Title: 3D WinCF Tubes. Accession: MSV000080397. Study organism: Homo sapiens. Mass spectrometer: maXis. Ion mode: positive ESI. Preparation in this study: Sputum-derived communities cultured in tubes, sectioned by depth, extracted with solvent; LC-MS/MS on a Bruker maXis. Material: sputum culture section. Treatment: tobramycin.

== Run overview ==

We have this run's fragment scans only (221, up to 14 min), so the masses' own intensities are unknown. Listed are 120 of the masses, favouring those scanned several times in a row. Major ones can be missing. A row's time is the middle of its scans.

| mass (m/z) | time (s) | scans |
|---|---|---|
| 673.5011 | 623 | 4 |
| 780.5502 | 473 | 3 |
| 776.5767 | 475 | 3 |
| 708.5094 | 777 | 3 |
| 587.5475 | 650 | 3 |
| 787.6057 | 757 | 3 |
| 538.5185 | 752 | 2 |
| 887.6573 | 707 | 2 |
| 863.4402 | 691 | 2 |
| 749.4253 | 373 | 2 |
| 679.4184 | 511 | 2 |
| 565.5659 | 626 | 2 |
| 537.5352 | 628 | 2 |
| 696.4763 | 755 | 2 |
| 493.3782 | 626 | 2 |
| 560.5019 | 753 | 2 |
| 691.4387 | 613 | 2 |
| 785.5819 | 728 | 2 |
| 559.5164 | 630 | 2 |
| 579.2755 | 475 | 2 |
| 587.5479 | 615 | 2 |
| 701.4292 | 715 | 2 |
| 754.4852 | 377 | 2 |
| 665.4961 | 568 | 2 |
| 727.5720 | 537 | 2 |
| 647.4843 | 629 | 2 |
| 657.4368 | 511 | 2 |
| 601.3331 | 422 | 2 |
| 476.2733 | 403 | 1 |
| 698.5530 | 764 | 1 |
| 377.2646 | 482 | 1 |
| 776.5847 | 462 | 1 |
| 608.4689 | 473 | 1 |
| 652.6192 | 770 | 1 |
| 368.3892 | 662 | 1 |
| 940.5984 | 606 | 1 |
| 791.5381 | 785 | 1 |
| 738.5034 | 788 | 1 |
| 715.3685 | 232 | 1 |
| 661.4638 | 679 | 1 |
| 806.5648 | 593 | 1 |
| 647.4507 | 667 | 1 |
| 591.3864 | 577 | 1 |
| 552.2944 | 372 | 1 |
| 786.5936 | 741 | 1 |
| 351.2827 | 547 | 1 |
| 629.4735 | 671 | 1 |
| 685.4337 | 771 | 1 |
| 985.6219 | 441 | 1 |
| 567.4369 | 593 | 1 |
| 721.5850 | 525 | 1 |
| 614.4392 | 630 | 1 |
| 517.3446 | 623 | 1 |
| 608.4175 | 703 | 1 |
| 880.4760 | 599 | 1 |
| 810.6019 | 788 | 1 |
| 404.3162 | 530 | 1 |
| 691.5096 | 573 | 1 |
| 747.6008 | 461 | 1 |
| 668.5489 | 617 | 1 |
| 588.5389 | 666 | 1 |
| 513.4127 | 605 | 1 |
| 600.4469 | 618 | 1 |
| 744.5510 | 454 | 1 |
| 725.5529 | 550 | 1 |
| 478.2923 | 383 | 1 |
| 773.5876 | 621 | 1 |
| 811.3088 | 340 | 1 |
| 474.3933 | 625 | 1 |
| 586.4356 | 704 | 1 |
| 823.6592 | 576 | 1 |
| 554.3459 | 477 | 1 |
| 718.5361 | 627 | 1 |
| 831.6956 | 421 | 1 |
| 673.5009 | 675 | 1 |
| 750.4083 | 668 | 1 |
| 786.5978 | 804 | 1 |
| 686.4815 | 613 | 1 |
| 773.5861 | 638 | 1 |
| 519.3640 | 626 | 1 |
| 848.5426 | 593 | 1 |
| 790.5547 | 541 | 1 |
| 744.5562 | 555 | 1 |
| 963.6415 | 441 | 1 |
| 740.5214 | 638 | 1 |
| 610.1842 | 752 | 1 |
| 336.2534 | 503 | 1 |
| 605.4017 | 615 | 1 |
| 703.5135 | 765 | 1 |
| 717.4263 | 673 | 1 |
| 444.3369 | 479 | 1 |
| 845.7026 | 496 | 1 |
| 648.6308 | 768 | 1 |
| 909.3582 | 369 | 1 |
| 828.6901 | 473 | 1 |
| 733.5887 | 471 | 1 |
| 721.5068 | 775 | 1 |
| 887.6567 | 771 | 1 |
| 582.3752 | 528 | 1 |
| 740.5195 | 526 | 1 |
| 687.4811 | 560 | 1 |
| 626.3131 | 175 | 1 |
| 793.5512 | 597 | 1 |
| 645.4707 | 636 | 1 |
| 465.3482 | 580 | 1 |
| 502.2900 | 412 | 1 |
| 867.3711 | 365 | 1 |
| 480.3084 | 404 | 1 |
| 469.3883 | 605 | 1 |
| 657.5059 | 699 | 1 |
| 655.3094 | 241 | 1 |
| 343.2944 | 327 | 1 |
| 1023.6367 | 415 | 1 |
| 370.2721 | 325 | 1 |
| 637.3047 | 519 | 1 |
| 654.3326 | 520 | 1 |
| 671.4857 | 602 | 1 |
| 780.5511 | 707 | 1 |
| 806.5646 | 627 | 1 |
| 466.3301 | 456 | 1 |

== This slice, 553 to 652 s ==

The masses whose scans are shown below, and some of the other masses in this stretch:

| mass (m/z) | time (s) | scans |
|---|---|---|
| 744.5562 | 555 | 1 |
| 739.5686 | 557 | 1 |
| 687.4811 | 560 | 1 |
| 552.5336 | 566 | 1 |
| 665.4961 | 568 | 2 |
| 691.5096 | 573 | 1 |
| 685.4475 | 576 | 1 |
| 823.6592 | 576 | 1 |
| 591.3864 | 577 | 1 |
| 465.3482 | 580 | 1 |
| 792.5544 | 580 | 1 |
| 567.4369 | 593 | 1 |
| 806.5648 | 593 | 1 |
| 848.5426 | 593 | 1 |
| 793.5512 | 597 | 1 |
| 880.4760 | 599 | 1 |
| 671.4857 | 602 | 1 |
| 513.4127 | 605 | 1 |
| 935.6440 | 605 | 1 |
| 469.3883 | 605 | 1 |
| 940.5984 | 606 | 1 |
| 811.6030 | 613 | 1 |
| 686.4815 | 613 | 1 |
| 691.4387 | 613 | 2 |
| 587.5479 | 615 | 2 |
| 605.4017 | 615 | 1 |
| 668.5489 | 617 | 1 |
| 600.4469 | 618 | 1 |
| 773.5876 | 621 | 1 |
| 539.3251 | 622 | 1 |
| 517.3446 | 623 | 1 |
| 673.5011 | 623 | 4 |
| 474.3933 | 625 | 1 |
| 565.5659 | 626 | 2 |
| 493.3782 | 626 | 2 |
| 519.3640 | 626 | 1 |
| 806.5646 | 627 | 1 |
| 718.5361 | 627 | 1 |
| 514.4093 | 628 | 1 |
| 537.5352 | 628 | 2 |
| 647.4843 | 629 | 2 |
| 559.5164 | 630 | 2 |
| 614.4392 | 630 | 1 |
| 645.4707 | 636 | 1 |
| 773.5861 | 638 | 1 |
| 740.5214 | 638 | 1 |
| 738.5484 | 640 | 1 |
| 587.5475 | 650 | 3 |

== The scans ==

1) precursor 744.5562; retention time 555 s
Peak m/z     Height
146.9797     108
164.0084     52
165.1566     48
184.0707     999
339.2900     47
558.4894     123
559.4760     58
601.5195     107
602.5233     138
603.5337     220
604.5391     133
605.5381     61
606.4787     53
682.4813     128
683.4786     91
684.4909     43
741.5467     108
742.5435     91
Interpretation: Ion formula probably C41H79NO8P+.

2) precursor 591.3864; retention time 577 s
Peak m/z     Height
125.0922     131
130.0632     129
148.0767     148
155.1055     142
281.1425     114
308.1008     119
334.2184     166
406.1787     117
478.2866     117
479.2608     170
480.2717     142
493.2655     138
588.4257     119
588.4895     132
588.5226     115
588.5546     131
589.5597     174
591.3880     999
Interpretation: Ion formula probably C34H55O8+. This scan alone may not settle the call.

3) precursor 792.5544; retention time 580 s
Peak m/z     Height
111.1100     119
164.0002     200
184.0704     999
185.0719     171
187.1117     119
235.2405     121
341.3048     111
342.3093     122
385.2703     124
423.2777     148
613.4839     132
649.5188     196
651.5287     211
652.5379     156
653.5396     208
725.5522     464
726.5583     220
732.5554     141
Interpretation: Ion formula probably C45H79NO8P+.

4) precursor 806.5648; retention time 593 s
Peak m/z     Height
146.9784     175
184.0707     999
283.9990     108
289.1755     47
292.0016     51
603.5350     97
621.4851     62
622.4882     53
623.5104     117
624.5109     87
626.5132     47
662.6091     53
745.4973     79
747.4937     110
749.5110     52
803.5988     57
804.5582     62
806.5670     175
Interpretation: Ion formula probably C46H81NO8P+. Likely class: Glycerophospholipids.
Assigned peaks: 292.0016: C12H7NO6P+; 603.5350: C39H71O4+; 622.4882: C37H69NO4P+ (C9H12O4 lost); 747.4937: C43H72O8P+ (C3H9N lost); 749.5110: C43H74O8P+ (C3H7N lost); 806.5670: C46H81NO8P+ precursor

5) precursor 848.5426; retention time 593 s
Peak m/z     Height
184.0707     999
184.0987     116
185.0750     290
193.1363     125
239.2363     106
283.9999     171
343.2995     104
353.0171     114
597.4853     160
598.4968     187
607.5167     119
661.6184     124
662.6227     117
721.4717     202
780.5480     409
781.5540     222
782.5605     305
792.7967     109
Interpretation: Ion formula probably C45H80NNaO10P+. This ion alone may not settle the call.
Assigned peaks: 239.2363: C16H31O+; 343.2995: C24H39O+

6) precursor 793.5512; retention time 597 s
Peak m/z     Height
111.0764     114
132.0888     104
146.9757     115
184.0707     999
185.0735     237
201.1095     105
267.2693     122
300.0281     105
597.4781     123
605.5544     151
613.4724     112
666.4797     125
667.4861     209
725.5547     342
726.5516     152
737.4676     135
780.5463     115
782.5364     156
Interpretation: Ion formula probably C44H78N2O8P+. This scan alone may not settle the call.

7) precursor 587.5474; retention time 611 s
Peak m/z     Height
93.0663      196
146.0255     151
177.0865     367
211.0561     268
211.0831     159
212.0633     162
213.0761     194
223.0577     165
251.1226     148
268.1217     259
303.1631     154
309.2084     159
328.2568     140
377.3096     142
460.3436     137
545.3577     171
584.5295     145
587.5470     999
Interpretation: Ion formula C36H72N2NaO2+; adduct and structure open. This ion alone may not settle the call.

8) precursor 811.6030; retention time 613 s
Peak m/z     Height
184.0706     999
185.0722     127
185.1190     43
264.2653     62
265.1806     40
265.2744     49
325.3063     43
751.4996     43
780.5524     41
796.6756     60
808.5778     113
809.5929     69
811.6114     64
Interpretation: Ion formula probably C46H85NO8P+. What was isolated is the M+1 isotope of that ion.

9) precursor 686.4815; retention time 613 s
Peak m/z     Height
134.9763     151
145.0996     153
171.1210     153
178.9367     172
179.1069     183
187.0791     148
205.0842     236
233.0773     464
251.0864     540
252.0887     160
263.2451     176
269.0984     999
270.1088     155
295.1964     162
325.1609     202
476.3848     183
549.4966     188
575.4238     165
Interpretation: Ion formula probably C37H68NO10+. This ion alone may not settle the call.

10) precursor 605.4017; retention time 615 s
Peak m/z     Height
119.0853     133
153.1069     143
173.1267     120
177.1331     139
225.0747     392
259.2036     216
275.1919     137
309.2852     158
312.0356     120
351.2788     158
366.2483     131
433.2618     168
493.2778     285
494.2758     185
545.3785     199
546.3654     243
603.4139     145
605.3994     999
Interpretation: Ion formula probably C33H58NaO8+. This scan alone may not settle the call. Some main peaks are unassigned, so the spectrum may be mixed.

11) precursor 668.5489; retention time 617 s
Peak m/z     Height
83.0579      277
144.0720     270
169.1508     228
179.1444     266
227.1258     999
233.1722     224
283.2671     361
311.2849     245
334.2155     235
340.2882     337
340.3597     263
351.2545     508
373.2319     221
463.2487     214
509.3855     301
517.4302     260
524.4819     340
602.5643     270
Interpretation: Ion formula probably C39H74NO7+. This scan alone may not settle the call.

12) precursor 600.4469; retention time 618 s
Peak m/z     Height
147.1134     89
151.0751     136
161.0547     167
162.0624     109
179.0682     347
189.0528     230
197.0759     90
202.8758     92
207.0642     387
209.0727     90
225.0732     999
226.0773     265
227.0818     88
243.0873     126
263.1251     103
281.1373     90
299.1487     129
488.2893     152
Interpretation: Likely formula C33H58O8 ([M+NH4]+, ion C33H62NO8+). This scan alone may not settle the call.
Assigned peaks: 151.0751: C9H11O2+; 179.0682: C10H11O3+; 189.0528: C11H9O3+; 207.0642: C11H11O4+; 225.0732: C11H13O5+; 243.0873: C11H15O6+; 263.1251: C15H19O4+; 281.1373: C15H21O5+; 299.1487: C15H23O6+

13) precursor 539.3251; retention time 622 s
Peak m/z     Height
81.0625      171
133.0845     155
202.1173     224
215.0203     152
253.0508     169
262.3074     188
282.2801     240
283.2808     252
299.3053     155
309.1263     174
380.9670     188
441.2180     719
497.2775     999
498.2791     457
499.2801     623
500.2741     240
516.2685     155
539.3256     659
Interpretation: Ion formula probably C31H49NaO4P+. This ion alone may not settle the call. Some main peaks are unassigned, so the spectrum may be mixed.

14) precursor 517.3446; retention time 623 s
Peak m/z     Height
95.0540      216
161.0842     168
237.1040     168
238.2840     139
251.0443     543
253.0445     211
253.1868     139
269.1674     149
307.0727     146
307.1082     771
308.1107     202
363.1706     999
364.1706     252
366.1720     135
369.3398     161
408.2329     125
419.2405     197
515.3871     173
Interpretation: Ion formula C31H50O4P+; adduct and structure open. This scan alone may not settle the call.

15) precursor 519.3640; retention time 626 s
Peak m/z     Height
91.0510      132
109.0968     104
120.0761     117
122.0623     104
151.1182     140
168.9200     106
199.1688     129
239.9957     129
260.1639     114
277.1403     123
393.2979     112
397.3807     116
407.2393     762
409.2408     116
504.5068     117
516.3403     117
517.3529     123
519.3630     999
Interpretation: Ion formula probably C29H52NaO6+. This scan alone may not settle the call.

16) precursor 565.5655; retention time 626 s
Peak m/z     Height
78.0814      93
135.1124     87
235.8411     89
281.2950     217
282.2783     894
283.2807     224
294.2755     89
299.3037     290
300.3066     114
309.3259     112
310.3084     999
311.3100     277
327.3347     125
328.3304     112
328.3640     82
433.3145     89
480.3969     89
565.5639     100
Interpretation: Ion formula probably C36H73N2O2+.
Possible structures for C36H72N2O2 [M+H]+ (probability): N-[2-(hexadecanoylamino)ethyl]octadecanamide, CCCCCCCCCCCCCCCCCC(=O)NCCNC(=O)CCCCCCCCCCCCCCC (0.38); N-[4-(hexadecanoylamino)butyl]hexadecanamide, CCCCCCCCCCCCCCCC(=O)NCCCCNC(=O)CCCCCCCCCCCCCCC (0.08); other (0.54)
Assigned peaks: 135.1124: C5H15N2O2+; 281.2950: C18H37N2+; 282.2783: C18H36NO+; 299.3037: C18H39N2O+; 309.3259: C20H41N2+; 310.3084: C20H40NO+; 327.3347: C20H43N2O+; 565.5639: C36H73N2O2+ precursor

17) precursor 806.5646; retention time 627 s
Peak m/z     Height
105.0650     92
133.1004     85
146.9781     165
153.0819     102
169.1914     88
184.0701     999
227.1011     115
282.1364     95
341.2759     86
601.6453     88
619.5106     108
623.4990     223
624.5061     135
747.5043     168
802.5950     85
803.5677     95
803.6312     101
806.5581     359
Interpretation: Ion formula probably C46H81NO8P+.

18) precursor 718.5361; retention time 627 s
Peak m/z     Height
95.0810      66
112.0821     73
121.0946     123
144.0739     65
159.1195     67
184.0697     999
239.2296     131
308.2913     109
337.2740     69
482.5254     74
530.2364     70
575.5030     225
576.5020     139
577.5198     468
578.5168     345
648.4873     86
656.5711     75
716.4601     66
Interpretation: Ion formula C39H77NO8P+; adduct and structure open. Likely class: Glycerophospholipids.
Assigned peaks: 308.2913: C20H38NO+; 337.2740: C21H37O3+; 482.5254: C32H68NO+; 575.5030: C37H67O4+; 577.5198: C37H69O4+ (C2H8NO4P lost)

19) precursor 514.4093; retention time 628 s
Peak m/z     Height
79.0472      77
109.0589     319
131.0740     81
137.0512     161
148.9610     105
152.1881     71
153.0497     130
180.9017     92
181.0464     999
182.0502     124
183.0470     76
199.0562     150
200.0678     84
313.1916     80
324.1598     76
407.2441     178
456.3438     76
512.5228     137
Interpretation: Ion formula probably C29H56NO6+. This scan alone may not settle the call. Some main peaks are unassigned, so the spectrum may be mixed.

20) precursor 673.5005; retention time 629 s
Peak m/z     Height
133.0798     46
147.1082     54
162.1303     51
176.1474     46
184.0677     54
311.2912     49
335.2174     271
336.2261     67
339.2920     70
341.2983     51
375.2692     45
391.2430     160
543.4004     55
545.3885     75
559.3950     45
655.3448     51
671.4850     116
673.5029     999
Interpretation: Ion formula probably C39H70NaO7+. This ion alone may not settle the call.

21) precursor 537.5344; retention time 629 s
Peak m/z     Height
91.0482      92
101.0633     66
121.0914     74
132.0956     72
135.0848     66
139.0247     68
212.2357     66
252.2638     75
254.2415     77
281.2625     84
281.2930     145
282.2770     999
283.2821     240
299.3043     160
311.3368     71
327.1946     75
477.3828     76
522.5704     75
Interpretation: Ion formula probably C34H69N2O2+.
Possible structures for C34H68N2O2 [M+H]+ (probability): N-[2-(hexadecanoylamino)ethyl]hexadecanamide, CCCCCCCCCCCCCCCC(=O)NCCNC(=O)CCCCCCCCCCCCCCC (0.29); 2-hexyl-N-[2-(2-hexyldecanoylamino)ethyl]decanamide, CCCCCCCCC(CCCCCC)C(=O)NCCNC(=O)C(CCCCCC)CCCCCCCC (0.03); other (0.68)
Assigned peaks: 212.2357: C14H30N+; 281.2930: C18H37N2+; 282.2770: C18H36NO+; 299.3043: C18H39N2O+

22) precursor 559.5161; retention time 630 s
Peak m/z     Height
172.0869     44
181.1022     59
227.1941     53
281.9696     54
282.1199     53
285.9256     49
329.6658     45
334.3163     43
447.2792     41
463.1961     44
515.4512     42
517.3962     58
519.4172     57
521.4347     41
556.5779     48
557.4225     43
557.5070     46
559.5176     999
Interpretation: Ion formula C34H68N2NaO2+; adduct and structure open. This ion alone may not settle the call.

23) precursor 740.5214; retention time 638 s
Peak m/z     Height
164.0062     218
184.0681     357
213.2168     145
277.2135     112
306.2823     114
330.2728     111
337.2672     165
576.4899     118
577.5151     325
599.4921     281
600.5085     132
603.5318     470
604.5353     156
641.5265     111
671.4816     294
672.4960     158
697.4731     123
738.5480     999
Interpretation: Ion formula probably C41H75NO8P+.

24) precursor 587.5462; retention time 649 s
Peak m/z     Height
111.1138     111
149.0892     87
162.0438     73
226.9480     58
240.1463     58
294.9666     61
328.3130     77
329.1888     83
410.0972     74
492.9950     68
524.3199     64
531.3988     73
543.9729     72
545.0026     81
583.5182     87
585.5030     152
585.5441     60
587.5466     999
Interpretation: Ion formula probably C36H72N2NaO2+. This ion alone may not settle the call.

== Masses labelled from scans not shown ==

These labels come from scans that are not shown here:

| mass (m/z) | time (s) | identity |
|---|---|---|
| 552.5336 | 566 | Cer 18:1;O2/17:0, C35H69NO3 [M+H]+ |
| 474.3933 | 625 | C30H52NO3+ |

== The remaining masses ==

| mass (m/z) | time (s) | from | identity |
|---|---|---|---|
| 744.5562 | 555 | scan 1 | tentatively C41H79NO8P+ |
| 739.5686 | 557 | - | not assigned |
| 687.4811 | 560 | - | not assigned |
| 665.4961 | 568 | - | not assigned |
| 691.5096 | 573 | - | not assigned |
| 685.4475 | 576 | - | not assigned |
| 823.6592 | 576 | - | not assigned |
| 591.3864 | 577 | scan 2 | tentatively C34H55O8+ |
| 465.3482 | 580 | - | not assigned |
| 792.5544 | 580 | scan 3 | tentatively C45H79NO8P+ |
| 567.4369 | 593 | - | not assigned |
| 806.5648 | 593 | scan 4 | tentatively C46H81NO8P+ |
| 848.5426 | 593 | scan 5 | tentatively C45H80NNaO10P+ |
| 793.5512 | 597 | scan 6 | tentatively C44H78N2O8P+ |
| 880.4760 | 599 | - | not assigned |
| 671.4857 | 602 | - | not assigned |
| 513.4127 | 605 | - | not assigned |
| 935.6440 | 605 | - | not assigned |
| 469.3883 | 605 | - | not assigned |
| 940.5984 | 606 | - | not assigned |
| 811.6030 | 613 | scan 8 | perhaps an isotope peak of C46H85NO8P+ |
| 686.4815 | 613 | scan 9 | tentatively C37H68NO10+ |
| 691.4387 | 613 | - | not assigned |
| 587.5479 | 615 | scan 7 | probably C36H72N2NaO2+ |
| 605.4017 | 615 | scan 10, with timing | probably [M+Na]+ of the molecule that gives 600.4469 (C33H58O8) |
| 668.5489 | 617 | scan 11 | tentatively C39H74NO7+ |
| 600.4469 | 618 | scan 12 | probably C33H58O8 [M+NH4]+ |
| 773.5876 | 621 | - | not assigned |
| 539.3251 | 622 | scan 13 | tentatively C31H49NaO4P+ (the spectrum may be mixed) |
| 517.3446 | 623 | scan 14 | probably C31H50O4P+ |
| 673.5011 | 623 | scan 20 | tentatively C39H70NaO7+ |
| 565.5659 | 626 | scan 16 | tentatively C36H73N2O2+ |
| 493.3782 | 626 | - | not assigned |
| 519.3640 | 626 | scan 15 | tentatively C29H52NaO6+ |
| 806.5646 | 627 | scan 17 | tentatively C46H81NO8P+ |
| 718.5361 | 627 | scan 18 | C39H77NO8P+ |
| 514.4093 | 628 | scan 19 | tentatively C29H56NO6+ (the spectrum may be mixed) |
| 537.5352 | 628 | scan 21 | tentatively C34H69N2O2+ |
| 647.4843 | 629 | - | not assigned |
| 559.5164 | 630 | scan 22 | probably C34H68N2NaO2+ |
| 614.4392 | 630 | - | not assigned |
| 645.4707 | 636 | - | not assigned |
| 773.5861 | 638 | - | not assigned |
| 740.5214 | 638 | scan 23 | tentatively C41H75NO8P+ |
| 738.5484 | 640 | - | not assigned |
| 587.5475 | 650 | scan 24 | tentatively C36H72N2NaO2+ |

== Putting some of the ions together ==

- At 618 s, 2 masses probably come from one molecule, C33H58O8: 600.4469 [M+NH4]+ and 605.4017 [M+Na]+.